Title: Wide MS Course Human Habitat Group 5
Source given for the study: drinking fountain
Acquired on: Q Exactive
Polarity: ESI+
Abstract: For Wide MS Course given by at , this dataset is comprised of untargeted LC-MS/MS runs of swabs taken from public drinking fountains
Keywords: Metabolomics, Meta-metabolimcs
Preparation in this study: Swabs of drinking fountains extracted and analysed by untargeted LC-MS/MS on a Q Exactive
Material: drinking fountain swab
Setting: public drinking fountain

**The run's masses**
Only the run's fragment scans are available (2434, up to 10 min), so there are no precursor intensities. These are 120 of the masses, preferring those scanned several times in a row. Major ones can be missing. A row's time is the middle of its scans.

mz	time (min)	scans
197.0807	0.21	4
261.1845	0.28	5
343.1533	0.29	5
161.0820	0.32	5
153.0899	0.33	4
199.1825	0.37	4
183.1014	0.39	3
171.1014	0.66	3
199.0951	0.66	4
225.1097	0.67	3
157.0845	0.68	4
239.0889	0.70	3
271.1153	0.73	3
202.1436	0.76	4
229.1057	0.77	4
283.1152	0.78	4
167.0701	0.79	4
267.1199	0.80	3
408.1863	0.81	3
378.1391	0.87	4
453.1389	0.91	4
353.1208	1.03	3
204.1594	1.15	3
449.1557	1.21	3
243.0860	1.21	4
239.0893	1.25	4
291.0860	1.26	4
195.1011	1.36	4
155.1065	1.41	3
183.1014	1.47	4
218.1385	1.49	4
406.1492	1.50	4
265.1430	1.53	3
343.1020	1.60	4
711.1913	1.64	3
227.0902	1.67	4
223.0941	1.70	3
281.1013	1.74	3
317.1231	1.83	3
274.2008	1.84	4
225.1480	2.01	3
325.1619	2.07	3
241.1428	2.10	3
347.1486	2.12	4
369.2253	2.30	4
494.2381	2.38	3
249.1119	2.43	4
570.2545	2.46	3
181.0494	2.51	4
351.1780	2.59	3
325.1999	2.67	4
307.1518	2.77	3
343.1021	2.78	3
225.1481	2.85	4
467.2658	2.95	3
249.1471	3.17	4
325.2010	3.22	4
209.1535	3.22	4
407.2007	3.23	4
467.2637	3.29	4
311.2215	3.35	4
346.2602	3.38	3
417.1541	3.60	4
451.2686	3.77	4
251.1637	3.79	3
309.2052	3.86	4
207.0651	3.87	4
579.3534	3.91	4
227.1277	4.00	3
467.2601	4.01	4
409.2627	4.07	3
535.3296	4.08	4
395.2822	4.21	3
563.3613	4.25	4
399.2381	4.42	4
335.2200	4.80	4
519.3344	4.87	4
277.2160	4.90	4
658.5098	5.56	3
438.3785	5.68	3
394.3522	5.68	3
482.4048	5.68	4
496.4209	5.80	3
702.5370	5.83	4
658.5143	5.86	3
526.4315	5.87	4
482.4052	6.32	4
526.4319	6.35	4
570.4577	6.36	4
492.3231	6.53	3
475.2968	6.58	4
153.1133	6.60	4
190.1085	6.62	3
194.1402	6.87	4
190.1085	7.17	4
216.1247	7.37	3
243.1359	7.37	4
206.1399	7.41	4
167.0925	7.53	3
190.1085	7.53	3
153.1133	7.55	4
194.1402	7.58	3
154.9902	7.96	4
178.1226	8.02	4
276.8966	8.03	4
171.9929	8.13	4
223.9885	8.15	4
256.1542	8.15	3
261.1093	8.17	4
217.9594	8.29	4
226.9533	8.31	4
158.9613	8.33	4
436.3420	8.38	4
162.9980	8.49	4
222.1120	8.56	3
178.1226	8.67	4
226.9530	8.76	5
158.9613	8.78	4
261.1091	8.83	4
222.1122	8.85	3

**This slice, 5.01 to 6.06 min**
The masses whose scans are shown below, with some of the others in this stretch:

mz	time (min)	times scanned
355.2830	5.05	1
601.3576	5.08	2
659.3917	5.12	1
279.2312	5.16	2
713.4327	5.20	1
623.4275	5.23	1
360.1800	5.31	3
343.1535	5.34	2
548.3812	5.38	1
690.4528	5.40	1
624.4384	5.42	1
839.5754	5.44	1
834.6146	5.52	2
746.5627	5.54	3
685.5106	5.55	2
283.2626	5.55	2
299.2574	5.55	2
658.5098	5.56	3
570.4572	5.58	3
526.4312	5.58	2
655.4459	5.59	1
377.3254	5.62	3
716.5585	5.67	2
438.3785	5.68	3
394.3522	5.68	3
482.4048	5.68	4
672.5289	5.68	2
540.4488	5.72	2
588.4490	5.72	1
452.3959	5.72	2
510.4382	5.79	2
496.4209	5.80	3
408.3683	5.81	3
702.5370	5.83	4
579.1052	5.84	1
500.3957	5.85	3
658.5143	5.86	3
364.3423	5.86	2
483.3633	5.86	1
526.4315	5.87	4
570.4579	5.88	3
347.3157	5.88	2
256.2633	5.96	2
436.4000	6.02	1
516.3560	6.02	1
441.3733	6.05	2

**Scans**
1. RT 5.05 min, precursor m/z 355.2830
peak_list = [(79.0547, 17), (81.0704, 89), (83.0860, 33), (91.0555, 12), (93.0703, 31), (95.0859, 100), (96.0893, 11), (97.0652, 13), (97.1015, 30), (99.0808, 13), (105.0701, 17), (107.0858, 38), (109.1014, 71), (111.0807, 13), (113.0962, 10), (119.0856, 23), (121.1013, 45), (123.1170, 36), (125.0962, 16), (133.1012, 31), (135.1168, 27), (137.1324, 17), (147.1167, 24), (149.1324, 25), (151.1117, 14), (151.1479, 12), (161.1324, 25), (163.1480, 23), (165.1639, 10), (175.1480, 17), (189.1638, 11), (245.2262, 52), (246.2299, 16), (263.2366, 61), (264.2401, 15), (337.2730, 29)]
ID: C21H39O4+; most likely C21H38O4 as [M+H]+. No structure assigned. (p = 0.94).
Fragment ions: 337.2730: C21H37O3+ (H2O lost) | 263.2366: C18H31O+ (C3H8O3 lost) | 245.2262: C18H29+ | 189.1638: C14H21+ | 175.1480: C13H19+ | 165.1639: C12H21+ | 163.1480: C12H19+ | 161.1324: C12H17+ | 151.1479: C11H19+ | 151.1117: C10H15O+ | 149.1324: C11H17+ | 147.1167: C11H15+ | 137.1324: C10H17+ | 135.1168: C10H15+ | 123.1170: C9H15+ | 119.0856: C9H11+ | 113.0962: C7H13O+ | 111.0807: C7H11O+ | 109.1014: C8H13+ | 107.0858: C8H11+ | 105.0701: C8H9+ | 99.0808: C6H11O+ | 97.1015: C7H13+ | 97.0652: C6H9O+ | 95.0859: C7H11+ | 93.0703: C7H9+ | 83.0860: C6H11+ | 81.0704: C6H9+ | 79.0547: C6H7+

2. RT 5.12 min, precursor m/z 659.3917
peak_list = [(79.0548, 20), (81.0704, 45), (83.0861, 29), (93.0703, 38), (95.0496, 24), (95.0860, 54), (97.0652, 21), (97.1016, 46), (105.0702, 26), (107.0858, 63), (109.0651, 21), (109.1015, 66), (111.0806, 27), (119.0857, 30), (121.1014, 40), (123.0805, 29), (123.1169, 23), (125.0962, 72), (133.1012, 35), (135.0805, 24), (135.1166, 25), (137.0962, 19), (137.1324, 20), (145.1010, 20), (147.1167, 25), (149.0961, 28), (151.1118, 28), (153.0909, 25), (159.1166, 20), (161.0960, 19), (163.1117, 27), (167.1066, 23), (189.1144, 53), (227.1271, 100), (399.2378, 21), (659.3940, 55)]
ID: Candidate ion formulas, none certain: C41H55O7+, score 0.17. By mass alone: 163.1117 C11H15O+, 159.1166 C12H15+, 151.1118 C10H15O+, 147.1167 C11H15+, 145.1010 C11H13+, 137.1324 C10H17+, 137.0962 C9H13O+, 135.1166 C10H15+, 123.1169 C9H15+, 119.0857 C9H11+, 111.0806 C7H11O+, 109.1015 C8H13+, 109.0651 C7H9O+, 107.0858 C8H11+, 105.0702 C8H9+, 97.1016 C7H13+, 97.0652 C6H9O+, 95.0860 C7H11+, 95.0496 C6H7O+, 93.0703 C7H9+, 83.0861 C6H11+, 81.0704 C6H9+, 79.0548 C6H7+.

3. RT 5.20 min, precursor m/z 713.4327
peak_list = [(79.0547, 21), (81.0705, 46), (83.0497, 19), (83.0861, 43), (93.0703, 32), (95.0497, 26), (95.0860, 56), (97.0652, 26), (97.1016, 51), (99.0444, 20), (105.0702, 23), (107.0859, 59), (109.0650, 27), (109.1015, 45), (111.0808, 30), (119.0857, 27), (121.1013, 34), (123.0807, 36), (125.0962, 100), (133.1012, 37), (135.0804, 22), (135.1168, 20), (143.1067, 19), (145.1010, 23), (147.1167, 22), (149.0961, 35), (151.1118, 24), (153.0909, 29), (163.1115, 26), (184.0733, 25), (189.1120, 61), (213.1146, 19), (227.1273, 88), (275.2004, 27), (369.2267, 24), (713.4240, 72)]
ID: Candidate ion formulas, none certain: C34H65O15+, score 0.38. By mass alone: 151.1118 C10H15O+, 147.1167 C11H15+, 145.1010 C11H13+, 143.1067 C8H15O2+, 135.1168 C10H15+, 119.0857 C9H11+, 111.0808 C7H11O+, 109.1015 C8H13+, 109.0650 C7H9O+, 107.0859 C8H11+, 105.0702 C8H9+, 99.0444 C5H7O2+, 97.1016 C7H13+, 97.0652 C6H9O+, 95.0860 C7H11+, 95.0497 C6H7O+, 93.0703 C7H9+, 83.0861 C6H11+, 83.0497 C5H7O+, 81.0705 C6H9+, 79.0547 C6H7+.

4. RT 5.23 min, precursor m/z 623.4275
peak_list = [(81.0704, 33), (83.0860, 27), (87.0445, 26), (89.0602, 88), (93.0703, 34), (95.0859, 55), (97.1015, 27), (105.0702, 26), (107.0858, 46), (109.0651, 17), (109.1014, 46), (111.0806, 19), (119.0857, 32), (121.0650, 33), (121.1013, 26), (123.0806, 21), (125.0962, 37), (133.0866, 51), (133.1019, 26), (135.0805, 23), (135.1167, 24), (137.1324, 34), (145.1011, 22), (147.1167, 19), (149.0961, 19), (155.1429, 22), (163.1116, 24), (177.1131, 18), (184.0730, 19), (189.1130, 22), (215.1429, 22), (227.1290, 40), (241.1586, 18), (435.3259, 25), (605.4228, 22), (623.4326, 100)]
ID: Ion formula probably C39H59O6+. A better scan would help confirm this. (p = 0.68).
Fragment ions: 623.4326: C39H59O6+ precursor | 605.4228: C39H57O5+ (H2O lost) | 435.3259: C30H43O2+ | 241.1586: C17H21O+ | 215.1429: C15H19O+ | 189.1130: C9H17O4+ | 163.1116: C11H15O+ | 155.1429: C10H19O+ | 147.1167: C11H15+ | 145.1011: C11H13+ | 137.1324: C10H17+ | 135.1167: C10H15+ | 121.0650: C8H9O+ | 119.0857: C9H11+ | 111.0806: C7H11O+ | 109.1014: C8H13+ | 109.0651: C7H9O+ | 107.0858: C8H11+ | 105.0702: C8H9+ | 97.1015: C7H13+ | 95.0859: C7H11+ | 93.0703: C7H9+ | 87.0445: C4H7O2+ | 83.0860: C6H11+ | 81.0704: C6H9+

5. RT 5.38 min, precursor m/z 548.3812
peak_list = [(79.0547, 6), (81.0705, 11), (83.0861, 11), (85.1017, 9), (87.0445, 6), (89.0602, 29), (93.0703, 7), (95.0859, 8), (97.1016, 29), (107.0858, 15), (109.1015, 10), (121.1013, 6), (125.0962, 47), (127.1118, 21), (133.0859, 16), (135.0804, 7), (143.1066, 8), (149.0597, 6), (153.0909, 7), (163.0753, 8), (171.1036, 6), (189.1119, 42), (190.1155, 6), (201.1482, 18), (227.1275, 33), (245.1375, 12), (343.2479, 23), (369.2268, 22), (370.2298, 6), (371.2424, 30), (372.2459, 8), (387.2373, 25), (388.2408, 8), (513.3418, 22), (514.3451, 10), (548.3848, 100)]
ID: By mass alone: 143.1066 C8H15O2+, 127.1118 C8H15O+, 109.1015 C8H13+, 107.0858 C8H11+, 97.1016 C7H13+, 95.0859 C7H11+, 93.0703 C7H9+, 89.0602 C4H9O2+, 87.0445 C4H7O2+, 85.1017 C6H13+, 83.0861 C6H11+, 81.0705 C6H9+, 79.0547 C6H7+. Possible markers: 89.0602 (polyethylene glycol unit).

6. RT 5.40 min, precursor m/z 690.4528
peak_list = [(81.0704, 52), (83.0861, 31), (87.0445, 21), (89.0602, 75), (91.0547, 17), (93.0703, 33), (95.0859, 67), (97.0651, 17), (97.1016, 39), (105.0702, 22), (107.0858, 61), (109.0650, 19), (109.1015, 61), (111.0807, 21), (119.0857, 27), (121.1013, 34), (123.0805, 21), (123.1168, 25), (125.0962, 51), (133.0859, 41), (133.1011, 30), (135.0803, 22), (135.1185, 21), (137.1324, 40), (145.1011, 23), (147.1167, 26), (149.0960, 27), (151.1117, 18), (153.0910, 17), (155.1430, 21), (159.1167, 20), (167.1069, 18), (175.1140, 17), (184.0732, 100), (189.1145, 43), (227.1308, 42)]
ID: By mass alone: 159.1167 C12H15+, 155.1430 C10H19O+, 151.1117 C10H15O+, 147.1167 C11H15+, 145.1011 C11H13+, 137.1324 C10H17+, 123.1168 C9H15+, 119.0857 C9H11+, 111.0807 C7H11O+, 109.1015 C8H13+, 109.0650 C7H9O+, 107.0858 C8H11+, 105.0702 C8H9+, 97.1016 C7H13+, 97.0651 C6H9O+, 95.0859 C7H11+, 93.0703 C7H9+, 91.0547 C7H7+, 89.0602 C4H9O2+, 87.0445 C4H7O2+, 83.0861 C6H11+, 81.0704 C6H9+. Possible markers: 91.0547 (benzyl or tropylium), 89.0602 (polyethylene glycol unit).

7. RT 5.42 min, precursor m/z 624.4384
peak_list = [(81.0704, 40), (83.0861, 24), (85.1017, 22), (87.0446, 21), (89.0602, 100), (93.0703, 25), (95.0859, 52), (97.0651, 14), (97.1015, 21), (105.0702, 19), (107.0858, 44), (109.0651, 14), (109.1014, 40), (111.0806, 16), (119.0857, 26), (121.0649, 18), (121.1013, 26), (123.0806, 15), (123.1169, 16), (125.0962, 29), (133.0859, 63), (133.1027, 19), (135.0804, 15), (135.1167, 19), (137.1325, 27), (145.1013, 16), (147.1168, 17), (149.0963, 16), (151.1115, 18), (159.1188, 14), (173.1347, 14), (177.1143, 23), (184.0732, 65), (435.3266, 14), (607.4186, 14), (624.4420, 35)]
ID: By mass alone: 147.1168 C11H15+, 145.1013 C11H13+, 137.1325 C10H17+, 135.1167 C10H15+, 123.1169 C9H15+, 121.0649 C8H9O+, 119.0857 C9H11+, 111.0806 C7H11O+, 109.1014 C8H13+, 109.0651 C7H9O+, 107.0858 C8H11+, 105.0702 C8H9+, 97.1015 C7H13+, 97.0651 C6H9O+, 95.0859 C7H11+, 93.0703 C7H9+, 89.0602 C4H9O2+, 87.0446 C4H7O2+, 85.1017 C6H13+, 83.0861 C6H11+, 81.0704 C6H9+. Possible markers: 89.0602 (polyethylene glycol unit).

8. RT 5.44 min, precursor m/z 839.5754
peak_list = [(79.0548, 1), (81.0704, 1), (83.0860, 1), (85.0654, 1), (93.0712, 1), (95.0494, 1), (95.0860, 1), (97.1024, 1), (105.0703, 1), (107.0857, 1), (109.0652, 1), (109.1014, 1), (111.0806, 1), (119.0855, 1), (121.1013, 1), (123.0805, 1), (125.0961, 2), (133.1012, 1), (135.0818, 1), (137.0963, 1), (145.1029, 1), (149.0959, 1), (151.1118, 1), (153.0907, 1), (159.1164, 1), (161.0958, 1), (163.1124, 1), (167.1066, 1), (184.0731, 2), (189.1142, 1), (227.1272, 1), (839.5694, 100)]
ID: By mass alone: 163.1124 C11H15O+, 159.1164 C12H15+, 151.1118 C10H15O+, 137.0963 C9H13O+, 119.0855 C9H11+, 111.0806 C7H11O+, 109.1014 C8H13+, 109.0652 C7H9O+, 107.0857 C8H11+, 105.0703 C8H9+, 95.0860 C7H11+, 95.0494 C6H7O+, 85.0654 C5H9O+, 83.0860 C6H11+, 81.0704 C6H9+, 79.0548 C6H7+.

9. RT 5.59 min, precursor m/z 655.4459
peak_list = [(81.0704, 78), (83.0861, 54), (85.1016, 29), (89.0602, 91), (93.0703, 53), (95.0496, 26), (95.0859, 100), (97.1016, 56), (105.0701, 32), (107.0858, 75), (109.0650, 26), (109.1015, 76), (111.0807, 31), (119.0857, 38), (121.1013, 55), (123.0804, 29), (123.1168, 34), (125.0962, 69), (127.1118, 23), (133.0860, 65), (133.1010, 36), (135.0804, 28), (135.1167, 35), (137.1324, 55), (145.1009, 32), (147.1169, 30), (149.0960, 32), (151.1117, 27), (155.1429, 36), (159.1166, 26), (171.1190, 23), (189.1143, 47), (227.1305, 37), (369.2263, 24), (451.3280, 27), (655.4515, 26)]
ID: By mass alone: 159.1166 C12H15+, 155.1429 C10H19O+, 151.1117 C10H15O+, 147.1169 C11H15+, 145.1009 C11H13+, 137.1324 C10H17+, 135.1167 C10H15+, 127.1118 C8H15O+, 123.1168 C9H15+, 119.0857 C9H11+, 111.0807 C7H11O+, 109.1015 C8H13+, 109.0650 C7H9O+, 107.0858 C8H11+, 105.0701 C8H9+, 97.1016 C7H13+, 95.0859 C7H11+, 95.0496 C6H7O+, 93.0703 C7H9+, 89.0602 C4H9O2+, 85.1016 C6H13+, 83.0861 C6H11+, 81.0704 C6H9+. Possible markers: 89.0602 (polyethylene glycol unit).

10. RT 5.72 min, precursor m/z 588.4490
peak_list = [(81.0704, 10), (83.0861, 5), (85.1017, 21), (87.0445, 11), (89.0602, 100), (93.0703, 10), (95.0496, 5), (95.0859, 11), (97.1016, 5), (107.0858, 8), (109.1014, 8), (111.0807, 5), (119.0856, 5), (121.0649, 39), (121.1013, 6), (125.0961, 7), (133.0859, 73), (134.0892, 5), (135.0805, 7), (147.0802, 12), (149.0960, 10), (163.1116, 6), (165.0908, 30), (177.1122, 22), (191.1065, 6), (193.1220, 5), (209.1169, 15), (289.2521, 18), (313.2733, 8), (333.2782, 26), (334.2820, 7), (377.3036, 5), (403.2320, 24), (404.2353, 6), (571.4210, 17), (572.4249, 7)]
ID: Ion formula probably C32H62NO8+. (p = 0.68).
Fragment ions: 571.4210: C32H59O8+ (NH3 lost) | 403.2320: C20H35O8+ | 313.2733: C19H37O3+ | 289.2521: C20H33O+ | 209.1169: C12H17O3+ | 193.1220: C12H17O2+ | 191.1065: C12H15O2+ | 165.0908: C10H13O2+ | 163.1116: C11H15O+ | 147.0802: C10H11O+ | 121.0649: C8H9O+ | 119.0856: C9H11+ | 111.0807: C7H11O+ | 109.1014: C8H13+ | 107.0858: C8H11+ | 97.1016: C7H13+ | 95.0859: C7H11+ | 95.0496: C6H7O+ | 93.0703: C7H9+ | 87.0445: C4H7O2+ | 85.1017: C6H13+ | 83.0861: C6H11+ | 81.0704: C6H9+
Structure candidates for C32H58O8 [M+NH4]+, most likely first: CCCCCCCCCCCCc1ccc(OCCOCCOCCOCCOCCOCCOCCO)cc1: 0.40 | none of these: 0.60

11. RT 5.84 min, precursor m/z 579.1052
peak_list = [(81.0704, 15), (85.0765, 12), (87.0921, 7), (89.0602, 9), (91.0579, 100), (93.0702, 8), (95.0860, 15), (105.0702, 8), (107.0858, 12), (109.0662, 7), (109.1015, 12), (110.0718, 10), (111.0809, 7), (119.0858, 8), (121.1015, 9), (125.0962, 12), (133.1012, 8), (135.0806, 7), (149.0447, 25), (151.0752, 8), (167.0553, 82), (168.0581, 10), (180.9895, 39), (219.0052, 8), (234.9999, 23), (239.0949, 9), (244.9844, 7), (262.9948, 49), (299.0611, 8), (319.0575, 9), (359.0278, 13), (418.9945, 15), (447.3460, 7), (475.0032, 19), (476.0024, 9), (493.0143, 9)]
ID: By mass alone: 149.0447 C5H9O5+, 119.0858 C9H11+, 111.0809 C7H11O+, 109.1015 C8H13+, 107.0858 C8H11+, 105.0702 C8H9+, 95.0860 C7H11+, 93.0702 C7H9+, 89.0602 C4H9O2+, 87.0921 C4H11N2+, 85.0765 C4H9N2+, 81.0704 C6H9+.

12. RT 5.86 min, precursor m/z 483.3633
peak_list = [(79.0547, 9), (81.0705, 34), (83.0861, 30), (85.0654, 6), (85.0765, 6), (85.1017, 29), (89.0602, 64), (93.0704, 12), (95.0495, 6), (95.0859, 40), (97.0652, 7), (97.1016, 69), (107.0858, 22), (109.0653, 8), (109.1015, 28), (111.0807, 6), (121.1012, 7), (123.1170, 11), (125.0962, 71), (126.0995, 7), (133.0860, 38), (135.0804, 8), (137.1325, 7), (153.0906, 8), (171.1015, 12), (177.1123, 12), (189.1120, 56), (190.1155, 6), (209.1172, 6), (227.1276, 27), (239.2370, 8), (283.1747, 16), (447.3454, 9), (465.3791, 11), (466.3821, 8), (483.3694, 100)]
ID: By mass alone: 171.1015 C9H15O3+, 137.1325 C10H17+, 123.1170 C9H15+, 111.0807 C7H11O+, 109.1015 C8H13+, 109.0653 C7H9O+, 107.0858 C8H11+, 97.1016 C7H13+, 97.0652 C6H9O+, 95.0859 C7H11+, 95.0495 C6H7O+, 93.0704 C7H9+, 89.0602 C4H9O2+, 85.1017 C6H13+, 85.0765 C4H9N2+, 85.0654 C5H9O+, 83.0861 C6H11+, 81.0705 C6H9+, 79.0547 C6H7+. Possible markers: 89.0602 (polyethylene glycol unit).

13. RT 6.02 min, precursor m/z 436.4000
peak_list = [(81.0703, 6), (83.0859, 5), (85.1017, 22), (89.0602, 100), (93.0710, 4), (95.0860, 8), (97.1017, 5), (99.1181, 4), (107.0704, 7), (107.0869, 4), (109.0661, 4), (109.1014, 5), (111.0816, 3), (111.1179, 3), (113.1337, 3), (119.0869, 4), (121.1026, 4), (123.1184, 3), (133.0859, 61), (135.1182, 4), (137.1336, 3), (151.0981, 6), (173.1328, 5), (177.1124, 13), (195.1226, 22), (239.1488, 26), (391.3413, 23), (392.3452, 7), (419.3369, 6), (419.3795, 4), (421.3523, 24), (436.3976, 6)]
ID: C24H54NO5+; most likely C24H50O5 as [M+NH4]+. No structure assigned. (p = 0.82).
Fragment ions: 436.3976: C24H54NO5+ precursor | 391.3413: C22H47O5+ (C2H7N lost) | 195.1226: C8H19O5+ | 173.1328: C13H17+ | 109.1014: C8H13+ | 107.0704: C4H11O3+ | 97.1017: C7H13+ | 95.0860: C7H11+ | 85.1017: C6H13+ | 83.0859: C6H11+ | 81.0703: C6H9+
Structure candidates for C24H50O5 [M+NH4]+, most likely first: 2-[2-[2-(2-hexadecoxyethoxy)ethoxy]ethoxy]ethanol, CCCCCCCCCCCCCCCCOCCOCCOCCOCCO: 0.50 | none of these: 0.50

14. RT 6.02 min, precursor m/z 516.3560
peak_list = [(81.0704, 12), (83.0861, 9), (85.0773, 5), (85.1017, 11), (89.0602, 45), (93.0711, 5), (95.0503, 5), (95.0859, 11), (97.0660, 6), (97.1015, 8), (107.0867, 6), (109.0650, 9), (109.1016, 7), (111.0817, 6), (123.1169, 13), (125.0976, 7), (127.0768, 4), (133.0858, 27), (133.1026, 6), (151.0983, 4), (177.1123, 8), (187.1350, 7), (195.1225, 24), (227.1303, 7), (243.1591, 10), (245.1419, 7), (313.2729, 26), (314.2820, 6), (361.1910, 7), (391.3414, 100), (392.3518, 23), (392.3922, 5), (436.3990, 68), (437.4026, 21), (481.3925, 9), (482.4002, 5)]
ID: Neutral losses: SO3 to 436.3990. By mass alone: 123.1169 C9H15+, 109.1016 C8H13+, 109.0650 C7H9O+, 97.1015 C7H13+, 95.0859 C7H11+, 89.0602 C4H9O2+, 85.1017 C6H13+, 83.0861 C6H11+, 81.0704 C6H9+. Possible markers: 89.0602 (polyethylene glycol unit).

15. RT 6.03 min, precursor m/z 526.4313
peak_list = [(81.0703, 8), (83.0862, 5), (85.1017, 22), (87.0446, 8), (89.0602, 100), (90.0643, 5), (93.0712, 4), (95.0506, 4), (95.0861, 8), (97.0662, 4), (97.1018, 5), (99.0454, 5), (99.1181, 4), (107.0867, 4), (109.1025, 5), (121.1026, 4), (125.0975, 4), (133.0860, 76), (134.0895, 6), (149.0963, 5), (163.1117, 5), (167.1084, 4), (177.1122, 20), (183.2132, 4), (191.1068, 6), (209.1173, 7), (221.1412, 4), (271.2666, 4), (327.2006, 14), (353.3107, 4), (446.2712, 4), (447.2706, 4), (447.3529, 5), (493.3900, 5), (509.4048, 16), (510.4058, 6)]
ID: C27H60NO8+; most likely C27H56O8 as [M+NH4]+. No structure assigned. (p = 0.90). Class: Organooxygen compounds.
Fragment ions: 509.4048: C27H57O8+ (NH3 lost) | 327.2006: C14H31O8+ | 209.1173: C12H17O3+ | 191.1068: C12H15O2+ | 163.1117: C11H15O+ | 97.1018: C7H13+ | 95.0861: C7H11+ | 87.0446: C4H7O2+ | 85.1017: C6H13+ | 83.0862: C6H11+ | 81.0703: C6H9+
Structure candidates for C27H56O8 [M+NH4]+, most likely first: CCCCCCCCCCCCCOCCOCCOCCOCCOCCOCCOCCO: 0.19 | CCCCCCCCCCCC(C)OCCOCCOCCOCCOCCOCCOCCO (in silico): 0.10 | none of these: 0.71

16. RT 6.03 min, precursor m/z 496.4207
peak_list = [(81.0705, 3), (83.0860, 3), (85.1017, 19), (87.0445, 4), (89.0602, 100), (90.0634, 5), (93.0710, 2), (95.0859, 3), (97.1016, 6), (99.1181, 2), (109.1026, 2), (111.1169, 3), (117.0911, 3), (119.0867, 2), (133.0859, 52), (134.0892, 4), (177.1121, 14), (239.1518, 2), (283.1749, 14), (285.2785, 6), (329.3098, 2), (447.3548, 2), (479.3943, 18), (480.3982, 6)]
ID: Tentatively 3,6,9,12,15,18-Hexaoxadotriacontan-1-ol, CCCCCCCCCCCCCCOCCOCCOCCOCCOCCOCCO or a related isomer (C26H54O7, [M+NH4]+). (p = 0.59).
Fragment ions: 479.3943: C26H55O7+ (NH3 lost) | 283.1749: C12H27O7+ | 97.1016: C7H13+ | 85.1017: C6H13+

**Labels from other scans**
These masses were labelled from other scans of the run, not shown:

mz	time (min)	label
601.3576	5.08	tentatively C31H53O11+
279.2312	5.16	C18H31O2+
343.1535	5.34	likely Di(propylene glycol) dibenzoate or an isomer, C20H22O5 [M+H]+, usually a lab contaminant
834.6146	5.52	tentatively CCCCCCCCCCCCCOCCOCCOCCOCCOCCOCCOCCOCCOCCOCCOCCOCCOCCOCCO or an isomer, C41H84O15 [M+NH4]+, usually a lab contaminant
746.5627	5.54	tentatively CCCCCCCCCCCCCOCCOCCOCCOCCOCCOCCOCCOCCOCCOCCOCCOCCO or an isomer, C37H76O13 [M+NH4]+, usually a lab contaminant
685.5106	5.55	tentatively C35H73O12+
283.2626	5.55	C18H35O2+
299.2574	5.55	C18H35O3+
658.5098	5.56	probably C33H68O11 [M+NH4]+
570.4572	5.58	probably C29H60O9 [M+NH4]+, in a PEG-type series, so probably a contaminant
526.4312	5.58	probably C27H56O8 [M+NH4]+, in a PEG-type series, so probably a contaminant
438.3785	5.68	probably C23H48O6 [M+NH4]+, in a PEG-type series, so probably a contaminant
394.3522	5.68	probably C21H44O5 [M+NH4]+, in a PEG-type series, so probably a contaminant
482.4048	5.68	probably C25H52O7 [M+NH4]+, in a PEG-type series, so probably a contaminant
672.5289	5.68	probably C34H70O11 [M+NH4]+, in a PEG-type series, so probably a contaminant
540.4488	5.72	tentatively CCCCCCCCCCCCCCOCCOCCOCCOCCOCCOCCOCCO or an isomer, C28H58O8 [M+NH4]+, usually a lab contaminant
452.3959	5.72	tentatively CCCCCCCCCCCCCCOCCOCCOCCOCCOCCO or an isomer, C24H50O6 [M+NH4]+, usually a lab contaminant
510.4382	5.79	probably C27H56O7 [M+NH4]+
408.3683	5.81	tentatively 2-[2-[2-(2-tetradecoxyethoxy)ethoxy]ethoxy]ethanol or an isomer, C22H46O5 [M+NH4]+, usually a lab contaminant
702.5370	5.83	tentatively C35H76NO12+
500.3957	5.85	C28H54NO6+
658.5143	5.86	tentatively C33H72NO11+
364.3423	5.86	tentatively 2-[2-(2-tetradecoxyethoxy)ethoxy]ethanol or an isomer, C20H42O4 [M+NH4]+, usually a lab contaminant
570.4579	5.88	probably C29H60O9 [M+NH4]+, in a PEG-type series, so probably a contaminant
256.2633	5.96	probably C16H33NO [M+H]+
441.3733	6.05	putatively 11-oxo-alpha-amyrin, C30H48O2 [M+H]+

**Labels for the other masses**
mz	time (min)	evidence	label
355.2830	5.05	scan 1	probably C21H38O4 [M+H]+
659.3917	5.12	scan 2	unlabelled
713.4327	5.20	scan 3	unlabelled
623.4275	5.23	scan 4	tentatively C39H59O6+
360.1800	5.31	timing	probably [M+NH4]+ of the molecule that gives 343.1535 (likely Di(propylene glycol) dibenzoate or an isomer), usually a lab contaminant
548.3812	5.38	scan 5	unlabelled
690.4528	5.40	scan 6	unlabelled
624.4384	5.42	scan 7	unlabelled
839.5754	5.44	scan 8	unlabelled
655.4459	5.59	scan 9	unlabelled
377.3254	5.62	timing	probably [M+H]+ of the molecule that gives 394.3522 (C21H44O5), in a PEG-type series, so probably a contaminant
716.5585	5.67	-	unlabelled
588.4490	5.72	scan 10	tentatively C32H62NO8+
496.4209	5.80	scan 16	tentatively 3,6,9,12,15,18-Hexaoxadotriacontan-1-ol or an isomer, C26H54O7 [M+NH4]+, usually a lab contaminant
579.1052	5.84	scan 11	unlabelled
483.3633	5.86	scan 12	unlabelled
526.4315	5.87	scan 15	probably C27H56O8 [M+NH4]+, in a PEG-type series, so probably a contaminant
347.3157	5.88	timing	probably [M+H]+ of the molecule that gives 364.3423 (tentatively 2-[2-(2-tetradecoxyethoxy)ethoxy]ethanol or an isomer), usually a lab contaminant
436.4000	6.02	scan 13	probably C24H50O5 [M+NH4]+, in a PEG-type series, so probably a contaminant
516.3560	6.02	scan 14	unlabelled

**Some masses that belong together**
- At 5.34 min, 2 masses probably come from one molecule, likely Di(propylene glycol) dibenzoate or an isomer (C20H22O5), usually a lab contaminant: 343.1535 [M+H]+ and 360.1800 [M+NH4]+.
- At 5.68 min, 2 masses probably come from one molecule, C21H44O5, in a PEG-type series, so probably a contaminant: 394.3522 [M+NH4]+ and 377.3254 [M+H]+.
- At 5.86 min, 2 masses probably come from one molecule, tentatively 2-[2-(2-tetradecoxyethoxy)ethoxy]ethanol or an isomer (C20H42O4), usually a lab contaminant: 364.3423 [M+NH4]+ and 347.3157 [M+H]+.